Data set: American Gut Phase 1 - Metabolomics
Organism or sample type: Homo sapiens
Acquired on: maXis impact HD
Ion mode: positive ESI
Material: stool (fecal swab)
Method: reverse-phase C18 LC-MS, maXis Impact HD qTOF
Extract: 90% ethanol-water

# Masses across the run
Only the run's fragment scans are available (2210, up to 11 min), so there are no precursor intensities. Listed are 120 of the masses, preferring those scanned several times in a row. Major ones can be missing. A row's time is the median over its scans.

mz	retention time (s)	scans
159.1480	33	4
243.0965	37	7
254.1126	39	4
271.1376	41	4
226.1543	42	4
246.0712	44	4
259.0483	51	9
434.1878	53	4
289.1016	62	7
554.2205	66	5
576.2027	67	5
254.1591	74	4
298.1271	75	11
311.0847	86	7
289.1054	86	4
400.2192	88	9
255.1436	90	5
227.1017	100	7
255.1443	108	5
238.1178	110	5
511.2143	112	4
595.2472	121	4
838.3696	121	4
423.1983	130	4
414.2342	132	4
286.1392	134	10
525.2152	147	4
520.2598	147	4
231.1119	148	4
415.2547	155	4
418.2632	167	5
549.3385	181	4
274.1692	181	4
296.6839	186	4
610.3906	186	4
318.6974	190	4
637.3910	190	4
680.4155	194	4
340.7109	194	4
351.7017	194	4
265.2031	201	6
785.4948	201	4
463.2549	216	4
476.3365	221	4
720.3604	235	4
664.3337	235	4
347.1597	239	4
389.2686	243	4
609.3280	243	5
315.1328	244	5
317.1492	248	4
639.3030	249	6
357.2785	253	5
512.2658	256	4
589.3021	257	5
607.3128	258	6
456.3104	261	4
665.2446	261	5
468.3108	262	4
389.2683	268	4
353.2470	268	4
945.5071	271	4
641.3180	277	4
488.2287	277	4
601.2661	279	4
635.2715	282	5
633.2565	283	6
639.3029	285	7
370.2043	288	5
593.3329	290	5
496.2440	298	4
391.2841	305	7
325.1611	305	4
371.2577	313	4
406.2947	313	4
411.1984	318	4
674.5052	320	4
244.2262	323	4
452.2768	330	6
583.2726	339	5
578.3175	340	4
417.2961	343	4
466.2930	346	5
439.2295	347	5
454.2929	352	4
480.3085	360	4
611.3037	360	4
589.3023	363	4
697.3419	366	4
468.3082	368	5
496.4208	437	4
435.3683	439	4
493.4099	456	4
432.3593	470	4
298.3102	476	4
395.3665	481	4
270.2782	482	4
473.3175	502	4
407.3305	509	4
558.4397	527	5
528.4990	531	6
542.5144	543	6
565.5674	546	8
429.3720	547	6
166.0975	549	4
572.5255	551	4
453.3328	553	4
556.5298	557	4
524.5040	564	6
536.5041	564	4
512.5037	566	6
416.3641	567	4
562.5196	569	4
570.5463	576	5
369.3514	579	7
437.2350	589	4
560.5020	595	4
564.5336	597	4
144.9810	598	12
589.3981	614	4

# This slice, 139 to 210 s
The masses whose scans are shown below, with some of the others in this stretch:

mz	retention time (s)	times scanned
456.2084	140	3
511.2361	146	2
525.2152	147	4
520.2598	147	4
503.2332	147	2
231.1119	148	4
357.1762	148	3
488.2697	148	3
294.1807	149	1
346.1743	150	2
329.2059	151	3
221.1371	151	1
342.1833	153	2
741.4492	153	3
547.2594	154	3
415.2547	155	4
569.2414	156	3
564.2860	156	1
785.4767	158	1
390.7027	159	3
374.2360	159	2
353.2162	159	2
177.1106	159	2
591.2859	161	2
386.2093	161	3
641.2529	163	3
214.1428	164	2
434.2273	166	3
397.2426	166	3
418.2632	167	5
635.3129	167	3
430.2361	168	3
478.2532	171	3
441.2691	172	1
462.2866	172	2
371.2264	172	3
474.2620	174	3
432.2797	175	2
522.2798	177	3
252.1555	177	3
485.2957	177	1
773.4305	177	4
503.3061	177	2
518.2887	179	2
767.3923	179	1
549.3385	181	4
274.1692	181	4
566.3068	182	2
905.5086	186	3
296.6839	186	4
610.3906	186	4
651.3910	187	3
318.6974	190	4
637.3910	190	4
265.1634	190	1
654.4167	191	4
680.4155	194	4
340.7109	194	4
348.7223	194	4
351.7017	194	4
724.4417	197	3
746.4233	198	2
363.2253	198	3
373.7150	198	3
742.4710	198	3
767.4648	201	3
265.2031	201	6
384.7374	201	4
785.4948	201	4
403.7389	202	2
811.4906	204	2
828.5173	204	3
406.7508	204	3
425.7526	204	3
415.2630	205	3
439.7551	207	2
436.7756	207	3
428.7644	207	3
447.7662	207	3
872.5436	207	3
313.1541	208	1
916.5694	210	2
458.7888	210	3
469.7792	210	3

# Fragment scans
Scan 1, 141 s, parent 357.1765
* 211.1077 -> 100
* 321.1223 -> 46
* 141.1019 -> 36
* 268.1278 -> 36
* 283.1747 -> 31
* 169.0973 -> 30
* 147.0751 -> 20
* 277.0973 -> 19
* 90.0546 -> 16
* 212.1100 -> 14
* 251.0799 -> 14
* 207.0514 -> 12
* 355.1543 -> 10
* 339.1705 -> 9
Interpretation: Ion C15H25N4O6+, likely [M+H]+ of C15H24N4O6; structure open. This scan alone may not settle the call.
Annotated peaks: 283.1747 C13H23N4O3+ loss of C2H2O3 | 268.1278 C12H18N3O4+ loss of C3H7NO2 | 211.1077 C10H15N2O3+ | 207.0514 C10H9NO4+• | 169.0973 C8H13N2O2+ | 147.0751 C5H11N2O3+ | 141.1019 C7H13N2O+ | 90.0546 C3H8NO2+

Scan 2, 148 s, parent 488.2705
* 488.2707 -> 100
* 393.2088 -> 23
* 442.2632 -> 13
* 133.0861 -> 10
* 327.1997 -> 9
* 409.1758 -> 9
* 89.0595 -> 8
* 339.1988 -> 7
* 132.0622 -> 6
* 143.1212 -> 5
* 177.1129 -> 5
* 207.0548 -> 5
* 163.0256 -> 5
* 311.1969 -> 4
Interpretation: Ion formula probably C20H42NO12+. This ion alone may not settle the call.
Annotated peaks: 488.2707 C20H42NO12+ (precursor) | 442.2632 C19H40NO10+ loss of CH2O2 | 393.2088 C18H33O9+ | 339.1988 C15H31O8+ | 327.1997 C14H31O8+ | 177.1129 C11H15NO+• | 163.0256 C8H5NO3+• | 133.0861 C6H13O3+ | 89.0595 C4H9O2+

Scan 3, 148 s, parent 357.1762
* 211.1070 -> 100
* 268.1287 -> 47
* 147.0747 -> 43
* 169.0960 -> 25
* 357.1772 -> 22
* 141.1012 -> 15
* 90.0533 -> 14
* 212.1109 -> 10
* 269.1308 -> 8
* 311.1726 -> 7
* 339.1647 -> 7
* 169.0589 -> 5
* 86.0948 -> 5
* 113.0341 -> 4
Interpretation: Ion C15H25N4O6+, likely [M+H]+ of C15H24N4O6; structure open.
Annotated peaks: 357.1772 C15H25N4O6+ (precursor) | 339.1647 C15H23N4O5+ loss of H2O | 211.1070 C10H15N2O3+ | 169.0960 C8H13N2O2+ | 169.0589 C7H9N2O3+ | 147.0747 C5H11N2O3+ | 141.1012 C7H13N2O+ | 113.0341 C4H5N2O2+ | 86.0948 C5H12N+
Ranked candidates for C15H24N4O6 [M+H]+: CC(C)CC1NC(=O)C(CC(=O)NCC(=O)NC(C)C(=O)O)NC1=O (in silico) 0.13 | other 0.87

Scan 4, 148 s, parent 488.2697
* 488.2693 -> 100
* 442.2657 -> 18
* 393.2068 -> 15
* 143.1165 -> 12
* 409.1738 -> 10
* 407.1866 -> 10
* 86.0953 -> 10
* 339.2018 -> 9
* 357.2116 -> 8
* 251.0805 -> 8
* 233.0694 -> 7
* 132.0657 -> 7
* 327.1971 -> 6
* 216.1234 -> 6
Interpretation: Ion formula probably C20H42NO12+. This ion alone may not settle the call.

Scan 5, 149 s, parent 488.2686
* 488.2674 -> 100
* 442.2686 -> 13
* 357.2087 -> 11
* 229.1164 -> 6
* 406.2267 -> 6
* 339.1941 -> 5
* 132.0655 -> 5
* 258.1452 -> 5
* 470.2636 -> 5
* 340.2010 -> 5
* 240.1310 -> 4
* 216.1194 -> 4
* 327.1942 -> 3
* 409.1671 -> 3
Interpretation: Ion formula probably C20H42NO12+. This ion alone may not settle the call.

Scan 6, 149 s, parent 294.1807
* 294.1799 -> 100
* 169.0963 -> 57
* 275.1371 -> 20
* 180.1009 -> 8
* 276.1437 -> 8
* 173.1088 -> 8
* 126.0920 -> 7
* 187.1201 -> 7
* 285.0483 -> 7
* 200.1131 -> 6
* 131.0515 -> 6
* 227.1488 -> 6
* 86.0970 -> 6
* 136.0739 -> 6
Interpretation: Small ions: 86.0970 C5H12N+. Ranked ion formulas (unconfirmed): C15H24N3O3+, score 0.30.

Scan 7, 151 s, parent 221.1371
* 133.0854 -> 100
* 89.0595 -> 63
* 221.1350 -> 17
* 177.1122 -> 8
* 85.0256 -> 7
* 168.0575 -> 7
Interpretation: Ion formula probably C10H21O5+.
Annotated peaks: 221.1350 C10H21O5+ (precursor) | 177.1122 C8H17O4+ loss of C2H4O | 133.0854 C6H13O3+ loss of C4H8O2 | 89.0595 C4H9O2+
Ranked candidates for C10H20O5 [M+H]+: 15-Crown-5, C1COCCOCCOCCOCCO1 0.41 | other 0.59

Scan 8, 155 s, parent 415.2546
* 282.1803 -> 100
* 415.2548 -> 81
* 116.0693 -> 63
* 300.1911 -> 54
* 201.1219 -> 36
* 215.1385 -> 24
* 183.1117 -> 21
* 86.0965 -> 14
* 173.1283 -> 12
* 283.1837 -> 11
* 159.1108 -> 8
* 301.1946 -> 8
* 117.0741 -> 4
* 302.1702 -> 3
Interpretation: Ion C19H35N4O6+, likely [M+H]+ of C19H34N4O6; structure open.
Annotated peaks: 415.2548 C19H35N4O6+ (precursor) | 282.1803 C14H24N3O3+ | 215.1385 C10H19N2O3+ | 201.1219 C9H17N2O3+ | 183.1117 C9H15N2O2+ | 173.1283 C8H17N2O2+ | 159.1108 C7H15N2O2+ | 116.0693 C5H10NO2+ | 86.0965 C5H12N+
Ranked candidates for C19H34N4O6 [M+H]+: CC(C)CC(N)C(=O)NC(CO)C(=O)NC(C(=O)N1CCCC1C(=O)O)C(C)C (in silico) 0.12 | CCC(C)C(N)C(=O)NC(CO)C(=O)NC(C(=O)N1CCCC1C(=O)O)C(C)C (in silico) 0.07 | other 0.81

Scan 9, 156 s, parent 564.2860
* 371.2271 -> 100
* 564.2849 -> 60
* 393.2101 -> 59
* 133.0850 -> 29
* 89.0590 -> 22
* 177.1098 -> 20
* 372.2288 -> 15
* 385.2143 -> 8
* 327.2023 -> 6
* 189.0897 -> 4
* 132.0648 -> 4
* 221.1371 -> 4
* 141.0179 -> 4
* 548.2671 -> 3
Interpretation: Ion C22H46NO15+, likely [M+NH4]+ of C22H42O15; structure open. This ion alone may not settle the call.
Annotated peaks: 564.2849 C22H46NO15+ (precursor) | 371.2271 C16H35O9+ | 189.0897 C12H13O2+ | 177.1098 C8H17O4+ | 133.0850 C6H13O3+ | 89.0590 C4H9O2+

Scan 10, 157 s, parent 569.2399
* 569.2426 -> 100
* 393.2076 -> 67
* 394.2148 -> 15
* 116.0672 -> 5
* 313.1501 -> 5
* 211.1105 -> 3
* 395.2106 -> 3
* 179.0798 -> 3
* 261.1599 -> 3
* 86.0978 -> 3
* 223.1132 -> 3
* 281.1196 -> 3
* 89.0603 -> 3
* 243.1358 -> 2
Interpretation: Comes out with scan 9, and the two masses fit one molecule, C22H42O15, as [M+NH4]+ there and [M+Na]+ here. The ion is then C22H42NaO15+.
Annotated peaks: 569.2426 C22H42NaO15+ (precursor) | 393.2076 C16H34NaO9+ | 211.1105 C15H15O+
Ranked candidates for C22H42O15 [M+Na]+: O=C(O)C1OC(OCCOCCOCCOCCOCCOCCOCCOCCO)C(O)C(O)C1O (in silico) 0.11 | other 0.89

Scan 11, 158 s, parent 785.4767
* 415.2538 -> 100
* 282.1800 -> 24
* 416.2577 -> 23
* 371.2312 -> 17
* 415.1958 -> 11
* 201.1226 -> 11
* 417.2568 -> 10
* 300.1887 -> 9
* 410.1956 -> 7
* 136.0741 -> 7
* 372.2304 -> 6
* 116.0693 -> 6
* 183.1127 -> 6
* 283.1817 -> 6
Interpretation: Ion formula probably C36H65N8O11+.
Annotated peaks: 282.1800 C14H24N3O3+ | 201.1226 C9H17N2O3+ | 183.1127 C9H15N2O2+ | 136.0741 C8H10NO+ | 116.0693 C5H10NO2+

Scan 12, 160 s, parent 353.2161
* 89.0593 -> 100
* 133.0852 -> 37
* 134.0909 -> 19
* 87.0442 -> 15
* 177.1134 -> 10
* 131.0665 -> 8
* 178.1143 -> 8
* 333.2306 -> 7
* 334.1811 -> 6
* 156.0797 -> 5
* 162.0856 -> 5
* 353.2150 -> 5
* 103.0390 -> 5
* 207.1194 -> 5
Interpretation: [M+H-H2O]+ of C16H34O9; a weak lead is Octaethylene glycol, OCCOCCOCCOCCOCCOCCOCCOCCO or something close to it. This ion alone may not settle the call.
Annotated peaks: 353.2150 C16H33O8+ (precursor) | 133.0852 C6H13O3+ | 103.0390 C4H7O3+ | 89.0593 C4H9O2+ | 87.0442 C4H7O2+

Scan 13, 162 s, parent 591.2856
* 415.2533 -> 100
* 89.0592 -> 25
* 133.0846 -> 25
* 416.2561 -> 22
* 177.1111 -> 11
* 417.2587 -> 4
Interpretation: Ion C24H47O16+, likely [M+H]+ of C24H46O16; structure open.
Annotated peaks: 415.2533 C18H39O10+ | 177.1111 C8H17O4+ | 133.0846 C6H13O3+ | 89.0592 C4H9O2+
Ranked candidates for C24H46O16 [M+H]+: O=C(O)C1OC(OCCOCCOCCOCCOCCOCCOCCOCCOCCO)C(O)C(O)C1O (in silico) 0.20 | other 0.80

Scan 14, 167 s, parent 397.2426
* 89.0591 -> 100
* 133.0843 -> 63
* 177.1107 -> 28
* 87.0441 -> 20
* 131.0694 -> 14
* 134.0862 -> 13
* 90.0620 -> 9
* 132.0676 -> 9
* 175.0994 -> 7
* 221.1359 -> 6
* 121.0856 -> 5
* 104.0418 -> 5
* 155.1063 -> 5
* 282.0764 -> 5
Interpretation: Ion formula probably C18H37O9+.
Annotated peaks: 221.1359 C10H21O5+ | 177.1107 C8H17O4+ | 155.1063 C9H15O2+ | 133.0843 C6H13O3+ | 131.0694 C6H11O3+ | 121.0856 C5H13O3+ | 89.0591 C4H9O2+ | 87.0441 C4H7O2+
Ranked candidates: Nonaethylene glycol, OCCOCCOCCOCCOCCOCCOCCOCCOCCO as [M+H-H2O]+ 0.29 | C=COCCOCCOCCOCCOCCOCCOCCOCCO as [M+H]+ 0.23 | 1,4,7,10,13,16,19,22,25-nonaoxacycloheptacosane, C1COCCOCCOCCOCCOCCOCCOCCOCCO1 as [M+H]+ 0.11 | CCOCCOCCOCCOCCOCCOCCOCCC(=O)OC as [M+H]+ 0.06 | other 0.31

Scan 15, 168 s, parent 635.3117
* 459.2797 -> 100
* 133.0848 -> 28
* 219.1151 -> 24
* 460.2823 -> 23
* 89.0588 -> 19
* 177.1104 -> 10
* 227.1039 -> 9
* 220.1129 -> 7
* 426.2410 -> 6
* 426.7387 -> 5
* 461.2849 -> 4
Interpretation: Ion C26H51O17+, likely [M+H]+ of C26H50O17; structure open. This ion alone may not settle the call.
Annotated peaks: 459.2797 C20H43O11+ | 227.1039 C15H15O2+ | 219.1151 C17H15+ | 177.1104 C8H17O4+ | 133.0848 C6H13O3+ | 89.0588 C4H9O2+

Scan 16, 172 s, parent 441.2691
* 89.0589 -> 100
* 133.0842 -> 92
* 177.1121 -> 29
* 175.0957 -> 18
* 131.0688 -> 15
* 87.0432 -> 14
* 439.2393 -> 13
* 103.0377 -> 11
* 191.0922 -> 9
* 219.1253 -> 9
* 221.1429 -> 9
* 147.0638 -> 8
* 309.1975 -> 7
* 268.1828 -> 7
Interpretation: The ion is C20H41O10+.
Annotated peaks: 177.1121 C8H17O4+ | 175.0957 C8H15O4+ | 147.0638 C6H11O4+ | 133.0842 C6H13O3+ | 131.0688 C6H11O3+ | 103.0377 C4H7O3+ | 89.0589 C4H9O2+ | 87.0432 C4H7O2+
Ranked candidates: decaethylene glycol, OCCOCCOCCOCCOCCOCCOCCOCCOCCOCCO as [M+H-H2O]+ 0.20 | CCOCCOCCOCCOCCOCCOCCOCCOCCC(=O)OC as [M+H]+ 0.10 | C=COCCOCCOCCOCCOCCOCCOCCOCCOCCO as [M+H]+ (in silico) 0.07 | 1,4,7,10,13,16,19,22,25,28-decaoxacyclotriacontane, C1COCCOCCOCCOCCOCCOCCOCCOCCOCCO1 as [M+H]+ 0.05 | other 0.58

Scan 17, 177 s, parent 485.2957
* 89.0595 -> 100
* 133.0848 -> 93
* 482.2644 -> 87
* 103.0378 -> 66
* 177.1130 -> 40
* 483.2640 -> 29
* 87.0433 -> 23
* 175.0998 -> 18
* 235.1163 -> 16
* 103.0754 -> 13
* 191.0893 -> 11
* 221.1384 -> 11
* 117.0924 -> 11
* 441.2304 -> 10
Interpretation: Ion formula probably C22H45O11+.
Annotated peaks: 441.2304 C19H37O11+ loss of C3H8 | 235.1163 C10H19O6+ | 221.1384 C10H21O5+ | 191.0893 C8H15O5+ | 133.0848 C6H13O3+ | 103.0754 C5H11O2+ | 103.0378 C4H7O3+ | 89.0595 C4H9O2+ | 87.0433 C4H7O2+
Ranked candidates: CCCCOCCOCCOCCOCCOCCOCCOCCOCCOCC(=O)O as [M+H]+ 0.14 | CC(C)(C)OC(=O)COCCOCCOCCOCCOCCOCCOCCOCCO as [M+H]+ 0.09 | undecaethylene glycol, OCCOCCOCCOCCOCCOCCOCCOCCOCCOCCOCCO as [M+H-H2O]+ 0.05 | other 0.72

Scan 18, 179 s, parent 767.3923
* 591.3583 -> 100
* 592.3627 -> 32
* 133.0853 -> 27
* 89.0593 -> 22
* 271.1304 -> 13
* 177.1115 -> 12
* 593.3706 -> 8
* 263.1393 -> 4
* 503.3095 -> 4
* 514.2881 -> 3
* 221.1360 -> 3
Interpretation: Mass differences fit C6H8O6 to 591.3583. Small ions: 89.0593 C4H9O2+.

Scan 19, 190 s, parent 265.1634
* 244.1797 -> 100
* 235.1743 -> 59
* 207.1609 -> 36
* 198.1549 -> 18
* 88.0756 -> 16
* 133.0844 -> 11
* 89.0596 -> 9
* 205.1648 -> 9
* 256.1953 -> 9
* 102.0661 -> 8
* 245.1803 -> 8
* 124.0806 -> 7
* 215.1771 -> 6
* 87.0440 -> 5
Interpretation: Ion C12H25O6+, likely [M+H]+ of C12H24O6; structure open.

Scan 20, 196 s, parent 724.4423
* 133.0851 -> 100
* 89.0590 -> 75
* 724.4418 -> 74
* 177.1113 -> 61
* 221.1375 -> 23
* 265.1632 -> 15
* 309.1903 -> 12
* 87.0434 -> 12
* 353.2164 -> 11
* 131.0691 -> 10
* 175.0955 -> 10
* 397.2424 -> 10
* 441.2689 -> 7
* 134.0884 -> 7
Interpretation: Ion formula probably C32H67O17+. What was isolated is the M+1 isotope of that ion.

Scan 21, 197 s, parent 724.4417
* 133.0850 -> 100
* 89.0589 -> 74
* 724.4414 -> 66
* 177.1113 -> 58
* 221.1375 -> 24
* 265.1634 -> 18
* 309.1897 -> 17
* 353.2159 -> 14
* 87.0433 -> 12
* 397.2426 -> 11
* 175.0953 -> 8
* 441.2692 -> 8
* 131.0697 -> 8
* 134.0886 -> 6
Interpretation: Small ions: 89.0589 C4H9O2+, 87.0433 C4H7O2+.

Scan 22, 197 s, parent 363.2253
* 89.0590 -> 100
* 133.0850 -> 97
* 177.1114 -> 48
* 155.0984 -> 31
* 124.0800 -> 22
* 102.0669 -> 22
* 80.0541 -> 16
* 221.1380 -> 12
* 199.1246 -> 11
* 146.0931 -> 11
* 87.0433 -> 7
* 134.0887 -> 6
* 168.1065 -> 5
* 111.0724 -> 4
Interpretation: Small ions: 89.0590 C4H9O2+, 87.0433 C4H7O2+.

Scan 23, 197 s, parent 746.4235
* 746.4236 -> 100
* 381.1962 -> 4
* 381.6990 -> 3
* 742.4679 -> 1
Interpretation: Ion formula probably C32H66NaO17+. What was isolated is the M+1 isotope of that ion.

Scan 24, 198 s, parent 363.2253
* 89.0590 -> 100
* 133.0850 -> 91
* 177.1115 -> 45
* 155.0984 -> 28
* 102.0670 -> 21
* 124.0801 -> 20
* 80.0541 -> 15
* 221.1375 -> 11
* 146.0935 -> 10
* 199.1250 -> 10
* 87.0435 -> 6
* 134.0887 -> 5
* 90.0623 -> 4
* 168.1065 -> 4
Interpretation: Small ions: 89.0590 C4H9O2+, 87.0435 C4H7O2+.

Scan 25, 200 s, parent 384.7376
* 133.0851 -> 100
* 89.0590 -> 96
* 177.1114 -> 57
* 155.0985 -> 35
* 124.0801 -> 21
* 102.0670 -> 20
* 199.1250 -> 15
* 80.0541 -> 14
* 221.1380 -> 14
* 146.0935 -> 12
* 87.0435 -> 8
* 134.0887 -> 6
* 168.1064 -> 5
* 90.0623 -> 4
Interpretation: Small ions: 89.0590 C4H9O2+, 87.0435 C4H7O2+.

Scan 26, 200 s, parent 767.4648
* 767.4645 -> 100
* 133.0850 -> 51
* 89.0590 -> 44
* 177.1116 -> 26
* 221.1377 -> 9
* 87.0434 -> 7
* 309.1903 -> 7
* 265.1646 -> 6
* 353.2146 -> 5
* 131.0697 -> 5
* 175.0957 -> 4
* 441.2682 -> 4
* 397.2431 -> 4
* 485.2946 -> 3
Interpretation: [M+H]+ of C34H70O18; best candidate, uncertain: HO-PEG17-OH, OCCOCCOCCOCCOCCOCCOCCOCCOCCOCCOCCOCCOCCOCCOCCOCCOCCO. Class: Organooxygen compounds.
Annotated peaks: 767.4645 C34H71O18+ (precursor) | 485.2946 C22H45O11+ | 441.2682 C20H41O10+ | 397.2431 C18H37O9+ | 353.2146 C16H33O8+ | 309.1903 C14H29O7+ | 265.1646 C12H25O6+ | 221.1377 C10H21O5+ | 177.1116 C8H17O4+ | 175.0957 C8H15O4+ | 133.0850 C6H13O3+ | 131.0697 C6H11O3+ | 89.0590 C4H9O2+ | 87.0434 C4H7O2+
Ranked candidates for C34H70O18 [M+H]+: HO-PEG17-OH, OCCOCCOCCOCCOCCOCCOCCOCCOCCOCCOCCOCCOCCOCCOCCOCCOCCO 0.55 | other 0.45

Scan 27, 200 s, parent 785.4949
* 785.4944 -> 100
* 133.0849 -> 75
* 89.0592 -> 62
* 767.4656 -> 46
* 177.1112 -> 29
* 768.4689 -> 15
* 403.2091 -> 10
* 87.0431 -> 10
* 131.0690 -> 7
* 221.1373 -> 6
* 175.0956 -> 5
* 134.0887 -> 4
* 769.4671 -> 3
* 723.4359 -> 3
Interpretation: [M+NH4]+ of C34H70O18, probably HO-PEG17-OH, OCCOCCOCCOCCOCCOCCOCCOCCOCCOCCOCCOCCOCCOCCOCCOCCOCCO. What was isolated is the M+1 isotope of that ion.

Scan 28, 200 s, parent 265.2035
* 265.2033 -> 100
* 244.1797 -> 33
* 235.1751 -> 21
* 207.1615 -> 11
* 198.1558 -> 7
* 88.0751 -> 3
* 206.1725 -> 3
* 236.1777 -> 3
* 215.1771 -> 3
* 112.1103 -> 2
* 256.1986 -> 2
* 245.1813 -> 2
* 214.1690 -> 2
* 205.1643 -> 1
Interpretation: Small ions: 88.0751 C4H10NO+.

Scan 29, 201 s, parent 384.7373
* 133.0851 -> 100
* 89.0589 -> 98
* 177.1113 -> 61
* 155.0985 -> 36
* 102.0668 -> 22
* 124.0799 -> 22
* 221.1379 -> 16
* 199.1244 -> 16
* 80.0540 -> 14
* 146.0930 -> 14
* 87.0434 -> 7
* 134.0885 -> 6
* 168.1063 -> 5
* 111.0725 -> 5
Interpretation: Small ions: 89.0589 C4H9O2+, 87.0434 C4H7O2+.

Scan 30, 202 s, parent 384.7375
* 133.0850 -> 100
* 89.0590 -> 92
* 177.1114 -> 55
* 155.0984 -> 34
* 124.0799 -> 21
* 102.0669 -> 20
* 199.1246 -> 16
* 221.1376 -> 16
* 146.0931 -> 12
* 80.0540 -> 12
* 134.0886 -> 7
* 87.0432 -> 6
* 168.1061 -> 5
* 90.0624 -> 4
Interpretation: Small ions: 89.0590 C4H9O2+, 87.0432 C4H7O2+.

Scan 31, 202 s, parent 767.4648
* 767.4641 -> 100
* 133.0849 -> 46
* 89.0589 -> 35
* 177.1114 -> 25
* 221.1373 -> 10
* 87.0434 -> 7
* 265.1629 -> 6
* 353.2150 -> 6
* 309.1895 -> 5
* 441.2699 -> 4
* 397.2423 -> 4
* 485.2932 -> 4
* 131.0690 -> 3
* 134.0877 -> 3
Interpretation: [M+H]+ of C34H70O18; best candidate, uncertain: HO-PEG17-OH, OCCOCCOCCOCCOCCOCCOCCOCCOCCOCCOCCOCCOCCOCCOCCOCCOCCO. Class: Organooxygen compounds.
Annotated peaks: 767.4641 C34H71O18+ (precursor) | 485.2932 C22H45O11+ | 441.2699 C20H41O10+ | 397.2423 C18H37O9+ | 353.2150 C16H33O8+ | 309.1895 C14H29O7+ | 265.1629 C12H25O6+ | 221.1373 C10H21O5+ | 177.1114 C8H17O4+ | 133.0849 C6H13O3+ | 131.0690 C6H11O3+ | 89.0589 C4H9O2+ | 87.0434 C4H7O2+
Ranked candidates for C34H70O18 [M+H]+: HO-PEG17-OH, OCCOCCOCCOCCOCCOCCOCCOCCOCCOCCOCCOCCOCCOCCOCCOCCOCCO 0.55 | other 0.45

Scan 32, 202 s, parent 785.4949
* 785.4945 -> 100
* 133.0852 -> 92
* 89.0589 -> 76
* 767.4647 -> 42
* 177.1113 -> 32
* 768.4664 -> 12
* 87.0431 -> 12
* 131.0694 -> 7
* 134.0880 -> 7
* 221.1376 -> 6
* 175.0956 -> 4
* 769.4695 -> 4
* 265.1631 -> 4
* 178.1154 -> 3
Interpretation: [M+NH4]+ of C34H70O18, probably HO-PEG17-OH, OCCOCCOCCOCCOCCOCCOCCOCCOCCOCCOCCOCCOCCOCCOCCOCCOCCO. What was isolated is the M+1 isotope of that ion.

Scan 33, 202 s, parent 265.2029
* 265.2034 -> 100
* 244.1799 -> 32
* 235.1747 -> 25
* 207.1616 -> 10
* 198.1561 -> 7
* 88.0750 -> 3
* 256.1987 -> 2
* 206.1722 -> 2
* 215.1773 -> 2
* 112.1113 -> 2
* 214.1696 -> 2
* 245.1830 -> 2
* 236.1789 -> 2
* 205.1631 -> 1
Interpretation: Small ions: 112.1113 C7H14N+, 88.0750 C4H10NO+.

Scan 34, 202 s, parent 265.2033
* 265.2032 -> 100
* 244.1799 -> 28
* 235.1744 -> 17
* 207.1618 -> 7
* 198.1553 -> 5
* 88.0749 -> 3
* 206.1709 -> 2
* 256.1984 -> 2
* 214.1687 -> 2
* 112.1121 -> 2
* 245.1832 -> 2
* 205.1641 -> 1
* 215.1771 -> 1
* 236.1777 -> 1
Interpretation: Small ions: 112.1121 C7H14N+, 88.0749 C4H10NO+.

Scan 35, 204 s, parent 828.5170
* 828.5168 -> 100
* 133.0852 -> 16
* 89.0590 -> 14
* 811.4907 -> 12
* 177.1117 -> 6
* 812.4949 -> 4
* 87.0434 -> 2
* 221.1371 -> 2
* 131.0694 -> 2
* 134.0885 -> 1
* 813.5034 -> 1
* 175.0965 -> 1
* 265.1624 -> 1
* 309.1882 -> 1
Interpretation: [M+NH4]+ of C36H74O19; best candidate, uncertain: OCCOCCOCCOCCOCCOCCOCCOCCOCCOCCOCCOCCOCCOCCOCCOCCOCCOCCO. Class: Organooxygen compounds.
Annotated peaks: 828.5168 C36H78NO19+ (precursor) | 811.4907 C36H75O19+ loss of NH3 | 265.1624 C12H25O6+ | 221.1371 C10H21O5+ | 177.1117 C8H17O4+ | 175.0965 C8H15O4+ | 133.0852 C6H13O3+ | 131.0694 C6H11O3+ | 89.0590 C4H9O2+ | 87.0434 C4H7O2+
Ranked candidates for C36H74O19 [M+NH4]+: OCCOCCOCCOCCOCCOCCOCCOCCOCCOCCOCCOCCOCCOCCOCCOCCOCCOCCO 0.66 | other 0.34

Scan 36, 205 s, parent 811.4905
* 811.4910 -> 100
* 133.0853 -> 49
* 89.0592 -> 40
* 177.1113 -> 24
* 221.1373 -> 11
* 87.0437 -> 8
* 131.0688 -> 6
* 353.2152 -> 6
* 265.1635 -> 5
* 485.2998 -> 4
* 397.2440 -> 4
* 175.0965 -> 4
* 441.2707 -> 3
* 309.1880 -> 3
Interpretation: Appears at about the same time as scan 35, and the two masses fit one molecule, C36H74O19, as [M+NH4]+ there and [M+H]+ here. The ion is then C36H75O19+.
Annotated peaks: 811.4910 C36H75O19+ (precursor) | 353.2152 C16H33O8+ | 309.1880 C14H29O7+ | 265.1635 C12H25O6+ | 221.1373 C10H21O5+ | 177.1113 C8H17O4+ | 175.0965 C8H15O4+ | 133.0853 C6H13O3+ | 131.0688 C6H11O3+ | 89.0592 C4H9O2+ | 87.0437 C4H7O2+
Ranked candidates for C36H74O19 [M+H]+: OCCOCCOCCOCCOCCOCCOCCOCCOCCOCCOCCOCCOCCOCCOCCOCCOCCOCCO 0.15 | other 0.85

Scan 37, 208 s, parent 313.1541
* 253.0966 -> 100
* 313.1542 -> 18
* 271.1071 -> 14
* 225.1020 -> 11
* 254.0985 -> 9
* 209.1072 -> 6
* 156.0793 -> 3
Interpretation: Ion C18H21N2O3+, likely [M+H]+ of C18H20N2O3; structure open.
Annotated peaks: 313.1542 C18H21N2O3+ (precursor) | 271.1071 C15H15N2O3+ loss of C3H6 | 253.0966 C15H13N2O2+ loss of C3H8O | 225.1020 C14H13N2O+ loss of C4H8O2 | 209.1072 C14H13N2+

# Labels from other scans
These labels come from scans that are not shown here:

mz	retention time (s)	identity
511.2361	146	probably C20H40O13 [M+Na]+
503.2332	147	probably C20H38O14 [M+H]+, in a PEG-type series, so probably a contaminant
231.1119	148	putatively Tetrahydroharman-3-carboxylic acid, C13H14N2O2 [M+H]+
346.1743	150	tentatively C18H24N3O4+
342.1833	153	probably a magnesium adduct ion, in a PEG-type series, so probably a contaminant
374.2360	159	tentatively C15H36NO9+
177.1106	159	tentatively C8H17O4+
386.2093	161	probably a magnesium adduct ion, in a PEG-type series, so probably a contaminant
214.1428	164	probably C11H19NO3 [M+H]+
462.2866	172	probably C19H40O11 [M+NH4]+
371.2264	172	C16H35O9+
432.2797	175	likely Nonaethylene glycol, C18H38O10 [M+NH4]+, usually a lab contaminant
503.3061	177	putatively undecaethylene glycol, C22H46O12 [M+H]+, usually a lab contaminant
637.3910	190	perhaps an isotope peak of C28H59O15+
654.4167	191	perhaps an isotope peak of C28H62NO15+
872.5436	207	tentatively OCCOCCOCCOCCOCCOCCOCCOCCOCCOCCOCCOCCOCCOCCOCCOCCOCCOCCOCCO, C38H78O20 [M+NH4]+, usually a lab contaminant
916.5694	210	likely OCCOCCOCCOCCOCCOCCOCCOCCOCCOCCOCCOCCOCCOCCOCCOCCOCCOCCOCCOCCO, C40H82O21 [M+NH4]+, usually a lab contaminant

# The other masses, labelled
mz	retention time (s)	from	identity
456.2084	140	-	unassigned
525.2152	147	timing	probably [M+Na]+ of the molecule that gives 503.2332 (C20H38O14), in a PEG-type series, so probably a contaminant
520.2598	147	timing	probably [M+NH4]+ of the molecule that gives 503.2332 (C20H38O14), in a PEG-type series, so probably a contaminant
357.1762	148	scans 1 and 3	probably C15H24N4O6 [M+H]+
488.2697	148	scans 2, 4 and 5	tentatively C20H42NO12+
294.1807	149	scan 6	unassigned
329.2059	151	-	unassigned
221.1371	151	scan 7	tentatively C10H21O5+
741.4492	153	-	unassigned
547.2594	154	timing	probably [M+H]+ of the molecule that gives 564.2860 (C22H42O15)
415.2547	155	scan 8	probably C19H34N4O6 [M+H]+
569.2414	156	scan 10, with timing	probably [M+Na]+ of the molecule that gives 564.2860 (C22H42O15)
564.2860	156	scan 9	probably C22H42O15 [M+NH4]+
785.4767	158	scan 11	tentatively C36H65N8O11+
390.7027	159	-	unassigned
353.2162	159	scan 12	tentatively Octaethylene glycol or an isomer, C16H34O9 [M+H-H2O]+, usually a lab contaminant
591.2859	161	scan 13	probably C24H46O16 [M+H]+, in a PEG-type series, so probably a contaminant
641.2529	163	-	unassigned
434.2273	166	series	likely a PEG-type polymer or detergent, one of a series 44.026 Da apart in neutral mass
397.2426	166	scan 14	tentatively C18H37O9+
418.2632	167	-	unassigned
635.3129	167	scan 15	probably C26H50O17 [M+H]+, in a PEG-type series, so probably a contaminant
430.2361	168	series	likely a PEG-type polymer or detergent, one of a series 44.026 Da apart in neutral mass
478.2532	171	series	likely a PEG-type polymer or detergent, one of a series 44.026 Da apart in neutral mass
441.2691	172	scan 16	C20H41O10+
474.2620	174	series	likely a PEG-type polymer or detergent, one of a series 44.026 Da apart in neutral mass
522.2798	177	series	likely a PEG-type polymer or detergent, one of a series 44.026 Da apart in neutral mass
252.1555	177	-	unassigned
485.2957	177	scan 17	tentatively C22H45O11+
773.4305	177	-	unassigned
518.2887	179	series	likely a PEG-type polymer or detergent, one of a series 44.026 Da apart in neutral mass
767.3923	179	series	likely a PEG-type polymer or detergent, one of a series 44.026 Da apart in neutral mass
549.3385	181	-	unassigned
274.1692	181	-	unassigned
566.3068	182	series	likely a PEG-type polymer or detergent, one of a series 44.026 Da apart in neutral mass
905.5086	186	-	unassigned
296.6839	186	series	likely a PEG-type polymer or detergent, one of a series 44.026 Da apart in neutral mass
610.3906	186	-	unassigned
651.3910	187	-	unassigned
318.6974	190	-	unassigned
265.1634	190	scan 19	probably C12H24O6 [M+H]+
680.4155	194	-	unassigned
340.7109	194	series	likely a PEG-type polymer or detergent, one of a series 44.026 Da apart in neutral mass
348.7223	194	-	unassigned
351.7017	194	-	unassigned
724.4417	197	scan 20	perhaps an isotope peak of C32H67O17+
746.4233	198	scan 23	perhaps an isotope peak of C32H66NaO17+
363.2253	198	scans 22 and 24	unassigned
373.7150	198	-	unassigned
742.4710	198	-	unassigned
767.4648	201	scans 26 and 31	tentatively HO-PEG17-OH, C34H70O18 [M+H]+, usually a lab contaminant
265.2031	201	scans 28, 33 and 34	unassigned
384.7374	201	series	likely a PEG-type polymer or detergent, one of a series 44.026 Da apart in neutral mass
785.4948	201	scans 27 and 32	perhaps an isotope peak of C34H74NO18+
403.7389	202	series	likely a PEG-type polymer or detergent, one of a series 44.026 Da apart in neutral mass
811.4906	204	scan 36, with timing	probably [M+H]+ of the molecule that gives 828.5173 (C36H74O19), usually a lab contaminant
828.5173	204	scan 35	tentatively OCCOCCOCCOCCOCCOCCOCCOCCOCCOCCOCCOCCOCCOCCOCCOCCOCCOCCO, C36H74O19 [M+NH4]+, usually a lab contaminant
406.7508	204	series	likely a PEG-type polymer or detergent, one of a series 44.026 Da apart in neutral mass
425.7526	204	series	likely a PEG-type polymer or detergent, one of a series 44.026 Da apart in neutral mass
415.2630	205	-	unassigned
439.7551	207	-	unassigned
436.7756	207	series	likely a PEG-type polymer or detergent, one of a series 44.026 Da apart in neutral mass
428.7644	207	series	likely a PEG-type polymer or detergent, one of a series 44.026 Da apart in neutral mass
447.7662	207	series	likely a PEG-type polymer or detergent, one of a series 44.026 Da apart in neutral mass
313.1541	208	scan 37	probably C18H20N2O3 [M+H]+
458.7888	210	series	likely a PEG-type polymer or detergent, one of a series 44.026 Da apart in neutral mass
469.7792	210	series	likely a PEG-type polymer or detergent, one of a series 44.026 Da apart in neutral mass

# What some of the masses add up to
- At 147 s, 3 masses probably come from one molecule, C20H38O14, in a PEG-type series, so probably a contaminant: 503.2332 [M+H]+, 525.2152 [M+Na]+ and 520.2598 [M+NH4]+.
- At 156 s, 3 masses probably come from one molecule, C22H42O15: 564.2860 [M+NH4]+, 547.2594 [M+H]+ and 569.2414 [M+Na]+.
- At 204 s, 2 masses probably come from one molecule, tentatively OCCOCCOCCOCCOCCOCCOCCOCCOCCOCCOCCOCCOCCOCCOCCOCCOCCOCCO (C36H74O19), usually a lab contaminant: 828.5173 [M+NH4]+ and 811.4906 [M+H]+.